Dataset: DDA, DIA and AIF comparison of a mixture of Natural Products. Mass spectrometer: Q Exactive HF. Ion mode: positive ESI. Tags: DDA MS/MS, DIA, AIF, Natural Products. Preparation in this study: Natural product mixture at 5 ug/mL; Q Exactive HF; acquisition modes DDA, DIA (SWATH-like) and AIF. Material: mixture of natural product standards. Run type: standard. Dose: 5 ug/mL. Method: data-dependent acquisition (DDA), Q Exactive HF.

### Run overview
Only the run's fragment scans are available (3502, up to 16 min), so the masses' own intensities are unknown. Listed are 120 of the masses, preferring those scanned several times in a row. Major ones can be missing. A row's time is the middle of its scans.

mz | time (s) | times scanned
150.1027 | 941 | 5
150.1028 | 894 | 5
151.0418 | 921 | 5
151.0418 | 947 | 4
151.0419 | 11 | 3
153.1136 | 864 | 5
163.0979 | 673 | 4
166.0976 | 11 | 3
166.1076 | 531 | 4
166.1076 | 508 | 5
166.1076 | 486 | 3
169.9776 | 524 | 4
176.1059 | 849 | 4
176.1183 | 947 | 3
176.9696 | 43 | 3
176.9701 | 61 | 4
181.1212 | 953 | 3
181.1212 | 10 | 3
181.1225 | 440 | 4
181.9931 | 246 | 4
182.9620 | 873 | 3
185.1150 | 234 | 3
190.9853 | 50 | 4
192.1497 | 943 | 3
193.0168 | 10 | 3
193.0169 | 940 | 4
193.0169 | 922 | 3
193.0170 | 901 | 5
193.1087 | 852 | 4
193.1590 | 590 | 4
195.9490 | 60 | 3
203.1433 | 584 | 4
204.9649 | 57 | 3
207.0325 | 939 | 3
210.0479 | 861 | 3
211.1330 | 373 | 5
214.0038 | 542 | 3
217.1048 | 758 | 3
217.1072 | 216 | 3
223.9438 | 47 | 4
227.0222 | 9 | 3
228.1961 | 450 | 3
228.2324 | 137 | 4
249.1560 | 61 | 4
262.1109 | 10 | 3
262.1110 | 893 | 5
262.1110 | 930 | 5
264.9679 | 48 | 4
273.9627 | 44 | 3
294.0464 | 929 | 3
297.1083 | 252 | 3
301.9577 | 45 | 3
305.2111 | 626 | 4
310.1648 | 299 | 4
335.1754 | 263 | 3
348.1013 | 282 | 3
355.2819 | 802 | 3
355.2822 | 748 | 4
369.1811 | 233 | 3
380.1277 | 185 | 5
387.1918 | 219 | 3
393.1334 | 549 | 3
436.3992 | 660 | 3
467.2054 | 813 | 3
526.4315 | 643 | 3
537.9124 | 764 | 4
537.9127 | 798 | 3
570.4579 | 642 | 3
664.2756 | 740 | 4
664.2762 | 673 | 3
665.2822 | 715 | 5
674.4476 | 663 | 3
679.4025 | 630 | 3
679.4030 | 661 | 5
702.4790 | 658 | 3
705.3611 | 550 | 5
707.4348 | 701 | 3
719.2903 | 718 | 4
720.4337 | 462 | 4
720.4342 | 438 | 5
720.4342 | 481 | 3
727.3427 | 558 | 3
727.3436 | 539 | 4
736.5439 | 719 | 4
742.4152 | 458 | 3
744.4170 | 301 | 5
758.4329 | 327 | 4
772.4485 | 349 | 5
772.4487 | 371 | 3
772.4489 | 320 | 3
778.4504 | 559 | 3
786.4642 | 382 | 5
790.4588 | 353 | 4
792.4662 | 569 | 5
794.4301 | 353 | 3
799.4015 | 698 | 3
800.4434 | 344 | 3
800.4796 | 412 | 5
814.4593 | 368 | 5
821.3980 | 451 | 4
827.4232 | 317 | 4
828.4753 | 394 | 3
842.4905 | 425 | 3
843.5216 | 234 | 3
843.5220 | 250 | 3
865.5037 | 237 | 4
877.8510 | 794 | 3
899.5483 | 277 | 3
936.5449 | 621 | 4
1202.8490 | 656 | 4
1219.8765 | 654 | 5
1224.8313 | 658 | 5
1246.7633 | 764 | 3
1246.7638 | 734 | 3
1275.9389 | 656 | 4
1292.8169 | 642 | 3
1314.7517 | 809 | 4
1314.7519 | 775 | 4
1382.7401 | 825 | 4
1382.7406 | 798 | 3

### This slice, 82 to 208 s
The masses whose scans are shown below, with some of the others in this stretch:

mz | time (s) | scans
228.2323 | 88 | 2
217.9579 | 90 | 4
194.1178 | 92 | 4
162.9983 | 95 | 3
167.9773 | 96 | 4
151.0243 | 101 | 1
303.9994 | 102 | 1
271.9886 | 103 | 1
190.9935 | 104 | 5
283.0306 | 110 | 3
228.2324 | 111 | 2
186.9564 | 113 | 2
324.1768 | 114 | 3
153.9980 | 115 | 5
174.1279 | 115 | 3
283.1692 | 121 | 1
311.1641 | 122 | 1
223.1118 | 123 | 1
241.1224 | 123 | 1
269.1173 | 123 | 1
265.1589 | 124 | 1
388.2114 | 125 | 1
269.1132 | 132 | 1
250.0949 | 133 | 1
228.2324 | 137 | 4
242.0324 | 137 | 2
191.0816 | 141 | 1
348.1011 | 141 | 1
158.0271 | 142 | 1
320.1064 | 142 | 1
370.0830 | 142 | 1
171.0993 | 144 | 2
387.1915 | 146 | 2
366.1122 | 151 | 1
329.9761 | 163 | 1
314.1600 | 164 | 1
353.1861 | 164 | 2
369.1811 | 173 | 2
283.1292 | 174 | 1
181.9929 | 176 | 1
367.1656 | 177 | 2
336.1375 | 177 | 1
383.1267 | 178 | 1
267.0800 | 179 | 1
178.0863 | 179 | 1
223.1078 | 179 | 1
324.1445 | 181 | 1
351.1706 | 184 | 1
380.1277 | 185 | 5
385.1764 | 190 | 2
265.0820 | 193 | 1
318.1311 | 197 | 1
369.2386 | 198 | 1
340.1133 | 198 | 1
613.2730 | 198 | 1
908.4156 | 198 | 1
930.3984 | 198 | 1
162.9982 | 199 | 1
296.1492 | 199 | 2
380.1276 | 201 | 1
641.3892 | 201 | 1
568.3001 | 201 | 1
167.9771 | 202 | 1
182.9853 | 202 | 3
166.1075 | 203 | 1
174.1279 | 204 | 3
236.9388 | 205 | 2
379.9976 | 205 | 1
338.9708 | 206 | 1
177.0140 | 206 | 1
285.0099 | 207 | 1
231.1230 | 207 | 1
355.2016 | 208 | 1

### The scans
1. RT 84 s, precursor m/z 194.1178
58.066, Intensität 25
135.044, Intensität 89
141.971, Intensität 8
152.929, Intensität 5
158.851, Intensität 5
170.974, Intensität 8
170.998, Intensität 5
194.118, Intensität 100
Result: Tentatively (4-carboxyphenyl)methyl-trimethylazanium, C[N+](C)(C)Cc1ccc(C(=O)O)cc1 (C11H16NO2, [M]+). Confidence 0.56.
Peak assignments: 58.066: C3H8N+; 135.044: C8H7O2+ (loss of C3H9N); 194.118: precursor
Possible structures for C11H16NO2 [M]+ (probability): (4-carboxyphenyl)methyl-trimethylazanium, C[N+](C)(C)Cc1ccc(C(=O)O)cc1: 56%; (3-carboxyphenyl)methyl-trimethylazanium, C[N+](C)(C)Cc1cccc(C(=O)O)c1: 6%; not listed: 38%

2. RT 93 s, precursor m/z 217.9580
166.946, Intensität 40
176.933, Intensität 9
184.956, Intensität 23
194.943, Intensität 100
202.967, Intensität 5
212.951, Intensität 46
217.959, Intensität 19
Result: Likely inorganic or metal-containing ion. Confidence 0.80.

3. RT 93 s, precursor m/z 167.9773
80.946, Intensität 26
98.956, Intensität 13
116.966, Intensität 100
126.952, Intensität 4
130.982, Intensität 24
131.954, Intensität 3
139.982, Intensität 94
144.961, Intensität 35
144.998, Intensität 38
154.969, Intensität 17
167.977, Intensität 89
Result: Likely inorganic or metal-containing ion. Confidence 0.80.

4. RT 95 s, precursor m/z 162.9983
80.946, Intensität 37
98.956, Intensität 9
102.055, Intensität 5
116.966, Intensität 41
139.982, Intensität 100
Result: Likely inorganic or metal-containing ion. Confidence 0.80.

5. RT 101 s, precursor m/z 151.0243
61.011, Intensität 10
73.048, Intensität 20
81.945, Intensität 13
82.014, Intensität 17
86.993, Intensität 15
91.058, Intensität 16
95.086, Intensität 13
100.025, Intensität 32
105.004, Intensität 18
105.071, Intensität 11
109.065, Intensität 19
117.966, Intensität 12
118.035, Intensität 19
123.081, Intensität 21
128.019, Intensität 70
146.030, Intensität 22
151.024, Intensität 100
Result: Unknown.

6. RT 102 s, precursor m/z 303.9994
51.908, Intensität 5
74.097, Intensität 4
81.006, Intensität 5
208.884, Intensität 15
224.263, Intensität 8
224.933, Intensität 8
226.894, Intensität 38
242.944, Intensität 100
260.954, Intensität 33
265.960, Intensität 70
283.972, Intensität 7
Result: Likely inorganic or metal-containing ion. Confidence 0.80.

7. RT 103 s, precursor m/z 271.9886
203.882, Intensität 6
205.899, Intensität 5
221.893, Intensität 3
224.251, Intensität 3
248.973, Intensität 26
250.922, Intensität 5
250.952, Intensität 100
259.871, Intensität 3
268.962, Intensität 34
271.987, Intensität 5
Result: Likely inorganic or metal-containing ion. Confidence 0.80.

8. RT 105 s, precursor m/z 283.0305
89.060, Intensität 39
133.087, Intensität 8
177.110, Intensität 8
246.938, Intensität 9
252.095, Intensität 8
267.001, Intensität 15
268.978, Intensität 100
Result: Unassigned.

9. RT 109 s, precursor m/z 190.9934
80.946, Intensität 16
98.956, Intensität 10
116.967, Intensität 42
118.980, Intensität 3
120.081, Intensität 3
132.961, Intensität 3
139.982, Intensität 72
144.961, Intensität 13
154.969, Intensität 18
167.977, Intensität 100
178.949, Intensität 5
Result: Likely inorganic or metal-containing ion. Confidence 0.80.

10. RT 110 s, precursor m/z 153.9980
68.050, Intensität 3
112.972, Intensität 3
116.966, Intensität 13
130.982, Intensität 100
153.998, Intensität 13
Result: Likely inorganic or metal-containing ion. Confidence 0.80.

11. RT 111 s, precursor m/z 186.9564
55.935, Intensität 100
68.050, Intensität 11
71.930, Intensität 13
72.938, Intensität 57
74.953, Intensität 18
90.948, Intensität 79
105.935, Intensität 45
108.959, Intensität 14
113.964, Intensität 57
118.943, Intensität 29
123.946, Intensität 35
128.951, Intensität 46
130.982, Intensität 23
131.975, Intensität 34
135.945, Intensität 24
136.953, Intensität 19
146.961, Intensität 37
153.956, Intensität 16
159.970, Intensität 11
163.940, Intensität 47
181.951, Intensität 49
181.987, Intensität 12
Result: Likely inorganic or metal-containing ion. Confidence 0.80.

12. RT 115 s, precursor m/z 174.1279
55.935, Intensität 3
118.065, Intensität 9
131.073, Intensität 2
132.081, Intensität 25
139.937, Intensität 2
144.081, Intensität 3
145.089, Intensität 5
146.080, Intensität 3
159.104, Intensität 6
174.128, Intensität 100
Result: [M+H]+ of C12H15N, probably 2,2,4-Trimethyl-1,2-dihydroquinoline, CC1=CC(C)(C)Nc2ccccc21. Confidence 0.88. Likely class: Quinolines and derivatives.
Peak assignments: 118.065: C8H8N+ (loss of C4H8); 132.081: C9H10N+ (loss of C3H6); 144.081: C10H10N+ (loss of C2H6); 145.089: C10H11N+•; 159.104: C11H13N+•; 174.128: precursor
Possible structures for C12H15N [M+H]+ (probability): 2,2,4-Trimethyl-1,2-dihydroquinoline, CC1=CC(C)(C)Nc2ccccc21: 88%; not listed: 12%

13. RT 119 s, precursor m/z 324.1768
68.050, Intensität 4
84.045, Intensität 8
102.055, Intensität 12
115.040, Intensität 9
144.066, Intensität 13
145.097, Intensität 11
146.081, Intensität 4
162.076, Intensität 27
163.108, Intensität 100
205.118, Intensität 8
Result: Ion C12H26N3O7+, likely [M+H]+ of C12H25N3O7; structure open. Confidence 0.99. Likely class: Organooxygen compounds.
Peak assignments: 84.045: C4H6NO+; 102.055: C4H8NO2+; 115.040: C5H7O3+; 144.066: C6H10NO3+; 145.097: C6H13N2O2+; 162.076: C6H12NO4+; 163.108: C6H15N2O3+; 205.118: C8H17N2O4+
Possible structures for C12H25N3O7 [M+H]+ (probability): 4-O-(6-Amino-6-deoxy-glucopyranosyl)-2-deoxy-streptamine, NCC1OC(OC2C(N)CC(N)C(O)C2O)C(O)C(O)C1O: 27%; Paromamine, NC1CC(N)C(OC2OC(CO)C(O)C(O)C2N)C(O)C1O: 21%; Tobramycin, fragment AB or degraded, NC1CC(N)C(OC2OC(CO)C(O)C(N)C2O)C(O)C1O: 10%; not listed: 42%

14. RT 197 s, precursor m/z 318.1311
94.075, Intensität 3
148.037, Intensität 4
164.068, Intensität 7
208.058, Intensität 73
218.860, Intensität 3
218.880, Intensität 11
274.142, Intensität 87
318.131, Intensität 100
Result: Tentatively CC12OC(=O)C1(C(O)C1C=CCCC1)NC(=O)C2CCO (C15H21NO5, [M+Na]+). Confidence 0.66.
Peak assignments: 148.037: C6H7NNaO2+; 164.068: C7H11NNaO2+; 208.058: C8H11NNaO4+; 274.142: C14H21NNaO3+ (loss of CO2); 318.131: precursor
Possible structures for C15H21NO5 [M+Na]+ (probability): CC12OC(=O)C1(C(O)C1C=CCCC1)NC(=O)C2CCO: 66%; CC12OCCC1C(=O)NC2(C(=O)O)C(O)C1C=CCCC1: 5%; not listed: 29%

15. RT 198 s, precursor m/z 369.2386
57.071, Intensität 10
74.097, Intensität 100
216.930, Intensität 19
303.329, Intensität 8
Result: Best ion formula, uncertain: C19H33N2O5+. This scan alone may not settle the call. Confidence 0.69.
Peak assignments: 57.071: C4H9+; 74.097: C4H12N+
Possible structures for C19H29NO5 [M+NH4]+ (probability): dipivefrin, CNCC(O)c1ccc(OC(=O)C(C)(C)C)c(OC(=O)C(C)(C)C)c1: 30%; not listed: 70%

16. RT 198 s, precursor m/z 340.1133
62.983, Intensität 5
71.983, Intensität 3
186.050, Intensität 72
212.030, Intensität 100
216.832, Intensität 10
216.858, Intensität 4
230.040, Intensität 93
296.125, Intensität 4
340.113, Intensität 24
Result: Elutes with scan 14, and the two masses fit one molecule, C15H21NO5, as [M+Na]+ there and [M+2Na-H]+ here. Without that clue: Candidate ion formulas, none certain: C10H24NNaO8P+, score 0.46; C17H23ClNO2S+, score 0.19; C16H23NO3PS+, score 0.09.

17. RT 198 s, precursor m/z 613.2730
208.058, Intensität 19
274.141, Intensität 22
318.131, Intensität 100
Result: Elutes with scan 14, and together they fit one molecule, C15H21NO5, as [M+Na]+ there and [2M+Na]+ here. That would make the ion C30H42N2NaO10+.
Peak assignments: 208.058: C8H11NNaO4+; 274.141: C14H21NNaO3+; 318.131: C15H21NNaO5+

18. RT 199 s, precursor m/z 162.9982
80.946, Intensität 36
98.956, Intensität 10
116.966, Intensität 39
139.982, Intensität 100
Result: Likely inorganic or metal-containing ion. Confidence 0.80.

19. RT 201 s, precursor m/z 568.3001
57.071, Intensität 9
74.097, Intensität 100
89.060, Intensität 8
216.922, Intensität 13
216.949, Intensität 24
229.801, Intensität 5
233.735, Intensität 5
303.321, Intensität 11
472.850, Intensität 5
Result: Fragments with one fitting formula: 89.060 C4H9O2+, 74.097 C4H12N+.

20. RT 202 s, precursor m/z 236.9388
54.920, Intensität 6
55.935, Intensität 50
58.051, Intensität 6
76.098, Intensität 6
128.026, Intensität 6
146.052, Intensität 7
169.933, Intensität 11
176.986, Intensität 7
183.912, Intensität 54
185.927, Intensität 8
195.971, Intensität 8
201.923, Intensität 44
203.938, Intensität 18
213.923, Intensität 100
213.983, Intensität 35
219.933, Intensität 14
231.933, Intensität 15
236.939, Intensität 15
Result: Likely inorganic or metal-containing ion. Confidence 0.80.

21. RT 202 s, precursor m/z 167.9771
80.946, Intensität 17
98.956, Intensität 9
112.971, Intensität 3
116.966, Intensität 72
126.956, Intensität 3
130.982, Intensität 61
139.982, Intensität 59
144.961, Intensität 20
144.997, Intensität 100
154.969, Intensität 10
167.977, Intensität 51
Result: Likely inorganic or metal-containing ion. Confidence 0.80.

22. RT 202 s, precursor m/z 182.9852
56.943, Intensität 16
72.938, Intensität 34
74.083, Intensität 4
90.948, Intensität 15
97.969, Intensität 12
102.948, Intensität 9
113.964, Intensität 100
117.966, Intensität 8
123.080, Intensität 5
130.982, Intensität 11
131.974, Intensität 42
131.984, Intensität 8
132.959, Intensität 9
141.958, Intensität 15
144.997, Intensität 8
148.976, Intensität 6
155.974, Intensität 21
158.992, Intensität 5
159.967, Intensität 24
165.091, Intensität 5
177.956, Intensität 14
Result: Likely inorganic or metal-containing ion. Confidence 0.80.

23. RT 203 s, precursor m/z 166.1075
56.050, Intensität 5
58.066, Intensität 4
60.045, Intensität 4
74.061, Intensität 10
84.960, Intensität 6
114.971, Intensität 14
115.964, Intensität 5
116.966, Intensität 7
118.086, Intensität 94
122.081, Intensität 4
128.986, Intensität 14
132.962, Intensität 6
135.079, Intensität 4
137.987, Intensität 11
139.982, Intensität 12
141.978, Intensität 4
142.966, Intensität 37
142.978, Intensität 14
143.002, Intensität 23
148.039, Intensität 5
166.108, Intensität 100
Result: Composition C6H16NO4+; not identified further.

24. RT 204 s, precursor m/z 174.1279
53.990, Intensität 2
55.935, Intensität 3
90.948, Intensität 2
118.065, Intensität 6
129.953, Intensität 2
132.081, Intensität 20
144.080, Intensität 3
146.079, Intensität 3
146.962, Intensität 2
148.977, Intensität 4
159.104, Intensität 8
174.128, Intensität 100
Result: [M+H]+ of C12H15N, probably 2,2,4-Trimethyl-1,2-dihydroquinoline, CC1=CC(C)(C)Nc2ccccc21. Confidence 0.87. Likely class: Quinolines and derivatives.
Peak assignments: 118.065: C8H8N+ (loss of C4H8); 132.081: C9H10N+ (loss of C3H6); 144.080: C10H10N+ (loss of C2H6); 159.104: C11H13N+•; 174.128: precursor
Possible structures for C12H15N [M+H]+ (probability): 2,2,4-Trimethyl-1,2-dihydroquinoline, CC1=CC(C)(C)Nc2ccccc21: 87%; not listed: 13%

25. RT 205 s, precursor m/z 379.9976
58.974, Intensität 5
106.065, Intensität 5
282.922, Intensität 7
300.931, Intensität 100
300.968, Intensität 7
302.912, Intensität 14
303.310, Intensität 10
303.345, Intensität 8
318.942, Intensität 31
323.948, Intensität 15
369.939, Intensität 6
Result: Likely inorganic or metal-containing ion. Confidence 0.80.

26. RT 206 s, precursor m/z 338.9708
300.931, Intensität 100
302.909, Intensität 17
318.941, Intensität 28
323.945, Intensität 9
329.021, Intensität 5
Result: Likely inorganic or metal-containing ion. Confidence 0.80.

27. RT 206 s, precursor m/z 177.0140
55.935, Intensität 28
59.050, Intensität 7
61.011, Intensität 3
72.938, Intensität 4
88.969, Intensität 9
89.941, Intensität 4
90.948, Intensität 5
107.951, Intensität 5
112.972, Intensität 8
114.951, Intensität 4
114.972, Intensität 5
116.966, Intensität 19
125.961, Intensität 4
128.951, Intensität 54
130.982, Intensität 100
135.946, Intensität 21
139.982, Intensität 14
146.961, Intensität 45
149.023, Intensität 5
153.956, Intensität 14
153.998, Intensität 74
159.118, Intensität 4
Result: Likely inorganic or metal-containing ion. Confidence 0.80.

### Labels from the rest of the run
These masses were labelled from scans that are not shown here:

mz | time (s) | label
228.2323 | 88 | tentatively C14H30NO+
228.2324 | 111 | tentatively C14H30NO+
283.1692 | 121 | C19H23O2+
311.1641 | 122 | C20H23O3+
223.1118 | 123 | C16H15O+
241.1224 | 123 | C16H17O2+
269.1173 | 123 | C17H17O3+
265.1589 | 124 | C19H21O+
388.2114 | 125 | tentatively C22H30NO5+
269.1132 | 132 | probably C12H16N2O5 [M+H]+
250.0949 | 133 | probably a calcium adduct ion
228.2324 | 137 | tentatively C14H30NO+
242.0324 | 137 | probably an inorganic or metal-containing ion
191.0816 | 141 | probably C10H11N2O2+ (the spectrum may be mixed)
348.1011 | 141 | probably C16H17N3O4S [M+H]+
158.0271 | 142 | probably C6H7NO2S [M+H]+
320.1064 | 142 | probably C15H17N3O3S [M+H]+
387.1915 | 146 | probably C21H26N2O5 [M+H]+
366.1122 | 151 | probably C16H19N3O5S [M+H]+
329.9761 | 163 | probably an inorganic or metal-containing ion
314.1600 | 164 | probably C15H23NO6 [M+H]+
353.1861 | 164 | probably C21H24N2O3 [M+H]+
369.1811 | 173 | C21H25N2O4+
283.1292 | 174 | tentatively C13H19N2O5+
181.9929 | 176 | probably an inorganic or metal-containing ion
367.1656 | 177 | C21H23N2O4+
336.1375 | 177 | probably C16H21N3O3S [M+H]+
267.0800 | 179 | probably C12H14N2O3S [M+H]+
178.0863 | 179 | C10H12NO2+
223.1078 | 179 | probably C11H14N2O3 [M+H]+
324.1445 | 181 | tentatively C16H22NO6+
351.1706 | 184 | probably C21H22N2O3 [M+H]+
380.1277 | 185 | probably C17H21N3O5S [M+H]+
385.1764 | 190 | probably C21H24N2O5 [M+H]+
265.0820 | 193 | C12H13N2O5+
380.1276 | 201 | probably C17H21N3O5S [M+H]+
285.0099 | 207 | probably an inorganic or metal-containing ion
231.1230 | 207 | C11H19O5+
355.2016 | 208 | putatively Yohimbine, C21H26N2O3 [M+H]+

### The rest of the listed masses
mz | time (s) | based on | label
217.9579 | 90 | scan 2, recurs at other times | probably an inorganic or metal-containing ion (perhaps background, or a peak's tail)
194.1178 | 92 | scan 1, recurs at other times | tentatively (4-carboxyphenyl)methyl-trimethylazanium, C11H16NO2 [M]+, usually a lab contaminant (perhaps background, or a peak's tail)
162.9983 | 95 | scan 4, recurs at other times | probably an inorganic or metal-containing ion (perhaps background, or a peak's tail)
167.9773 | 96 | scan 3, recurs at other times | probably an inorganic or metal-containing ion (perhaps background, or a peak's tail)
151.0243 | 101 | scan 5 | no label
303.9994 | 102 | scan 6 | probably an inorganic or metal-containing ion
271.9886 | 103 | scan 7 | probably an inorganic or metal-containing ion
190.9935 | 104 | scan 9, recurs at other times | probably an inorganic or metal-containing ion (perhaps background, or a peak's tail)
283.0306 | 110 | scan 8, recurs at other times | no label (perhaps background, or a peak's tail)
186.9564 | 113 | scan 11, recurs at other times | probably an inorganic or metal-containing ion (perhaps background, or a peak's tail)
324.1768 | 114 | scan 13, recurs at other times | probably C12H25N3O7 [M+H]+ (perhaps background, or a peak's tail)
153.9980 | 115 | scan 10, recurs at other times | probably an inorganic or metal-containing ion (perhaps background, or a peak's tail)
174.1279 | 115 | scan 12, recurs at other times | likely 2,2,4-Trimethyl-1,2-dihydroquinoline, C12H15N [M+H]+, usually a lab contaminant (perhaps background, or a peak's tail)
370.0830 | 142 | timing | probably [M+Na]+ of the molecule that gives 348.1011 (C16H17N3O4S)
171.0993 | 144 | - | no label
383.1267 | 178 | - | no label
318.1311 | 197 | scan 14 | tentatively CC12OC(=O)C1(C(O)C1C=CCCC1)NC(=O)C2CCO, C15H21NO5 [M+Na]+
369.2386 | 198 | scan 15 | tentatively C19H33N2O5+
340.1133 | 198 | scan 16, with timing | probably [M+2Na-H]+ of the molecule that gives 318.1311 (tentatively CC12OC(=O)C1(C(O)C1C=CCCC1)NC(=O)C2CCO)
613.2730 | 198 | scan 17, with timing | probably [2M+Na]+ of the molecule that gives 318.1311 (tentatively CC12OC(=O)C1(C(O)C1C=CCCC1)NC(=O)C2CCO)
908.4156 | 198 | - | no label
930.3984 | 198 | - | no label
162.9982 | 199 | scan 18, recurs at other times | probably an inorganic or metal-containing ion (perhaps background, or a peak's tail)
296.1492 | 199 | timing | probably [M+H]+ of the molecule that gives 318.1311 (tentatively CC12OC(=O)C1(C(O)C1C=CCCC1)NC(=O)C2CCO)
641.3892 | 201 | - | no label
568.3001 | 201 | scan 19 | no label
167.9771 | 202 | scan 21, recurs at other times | probably an inorganic or metal-containing ion (perhaps background, or a peak's tail)
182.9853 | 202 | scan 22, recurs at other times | probably an inorganic or metal-containing ion (perhaps background, or a peak's tail)
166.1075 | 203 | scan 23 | probably C6H16NO4+
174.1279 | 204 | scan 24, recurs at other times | likely 2,2,4-Trimethyl-1,2-dihydroquinoline, C12H15N [M+H]+, usually a lab contaminant (perhaps background, or a peak's tail)
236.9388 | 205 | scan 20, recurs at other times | probably an inorganic or metal-containing ion (perhaps background, or a peak's tail)
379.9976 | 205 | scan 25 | probably an inorganic or metal-containing ion
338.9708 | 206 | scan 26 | probably an inorganic or metal-containing ion
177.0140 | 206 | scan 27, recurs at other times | probably an inorganic or metal-containing ion (perhaps background, or a peak's tail)

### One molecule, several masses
- At 141 s, 2 masses probably come from one molecule, C16H17N3O4S: 348.1011 [M+H]+ and 370.0830 [M+Na]+.
- At 197 s, 4 masses probably come from one molecule, tentatively CC12OC(=O)C1(C(O)C1C=CCCC1)NC(=O)C2CCO (C15H21NO5): 318.1311 [M+Na]+, 296.1492 [M+H]+, 340.1133 [M+2Na-H]+ and 613.2730 [2M+Na]+.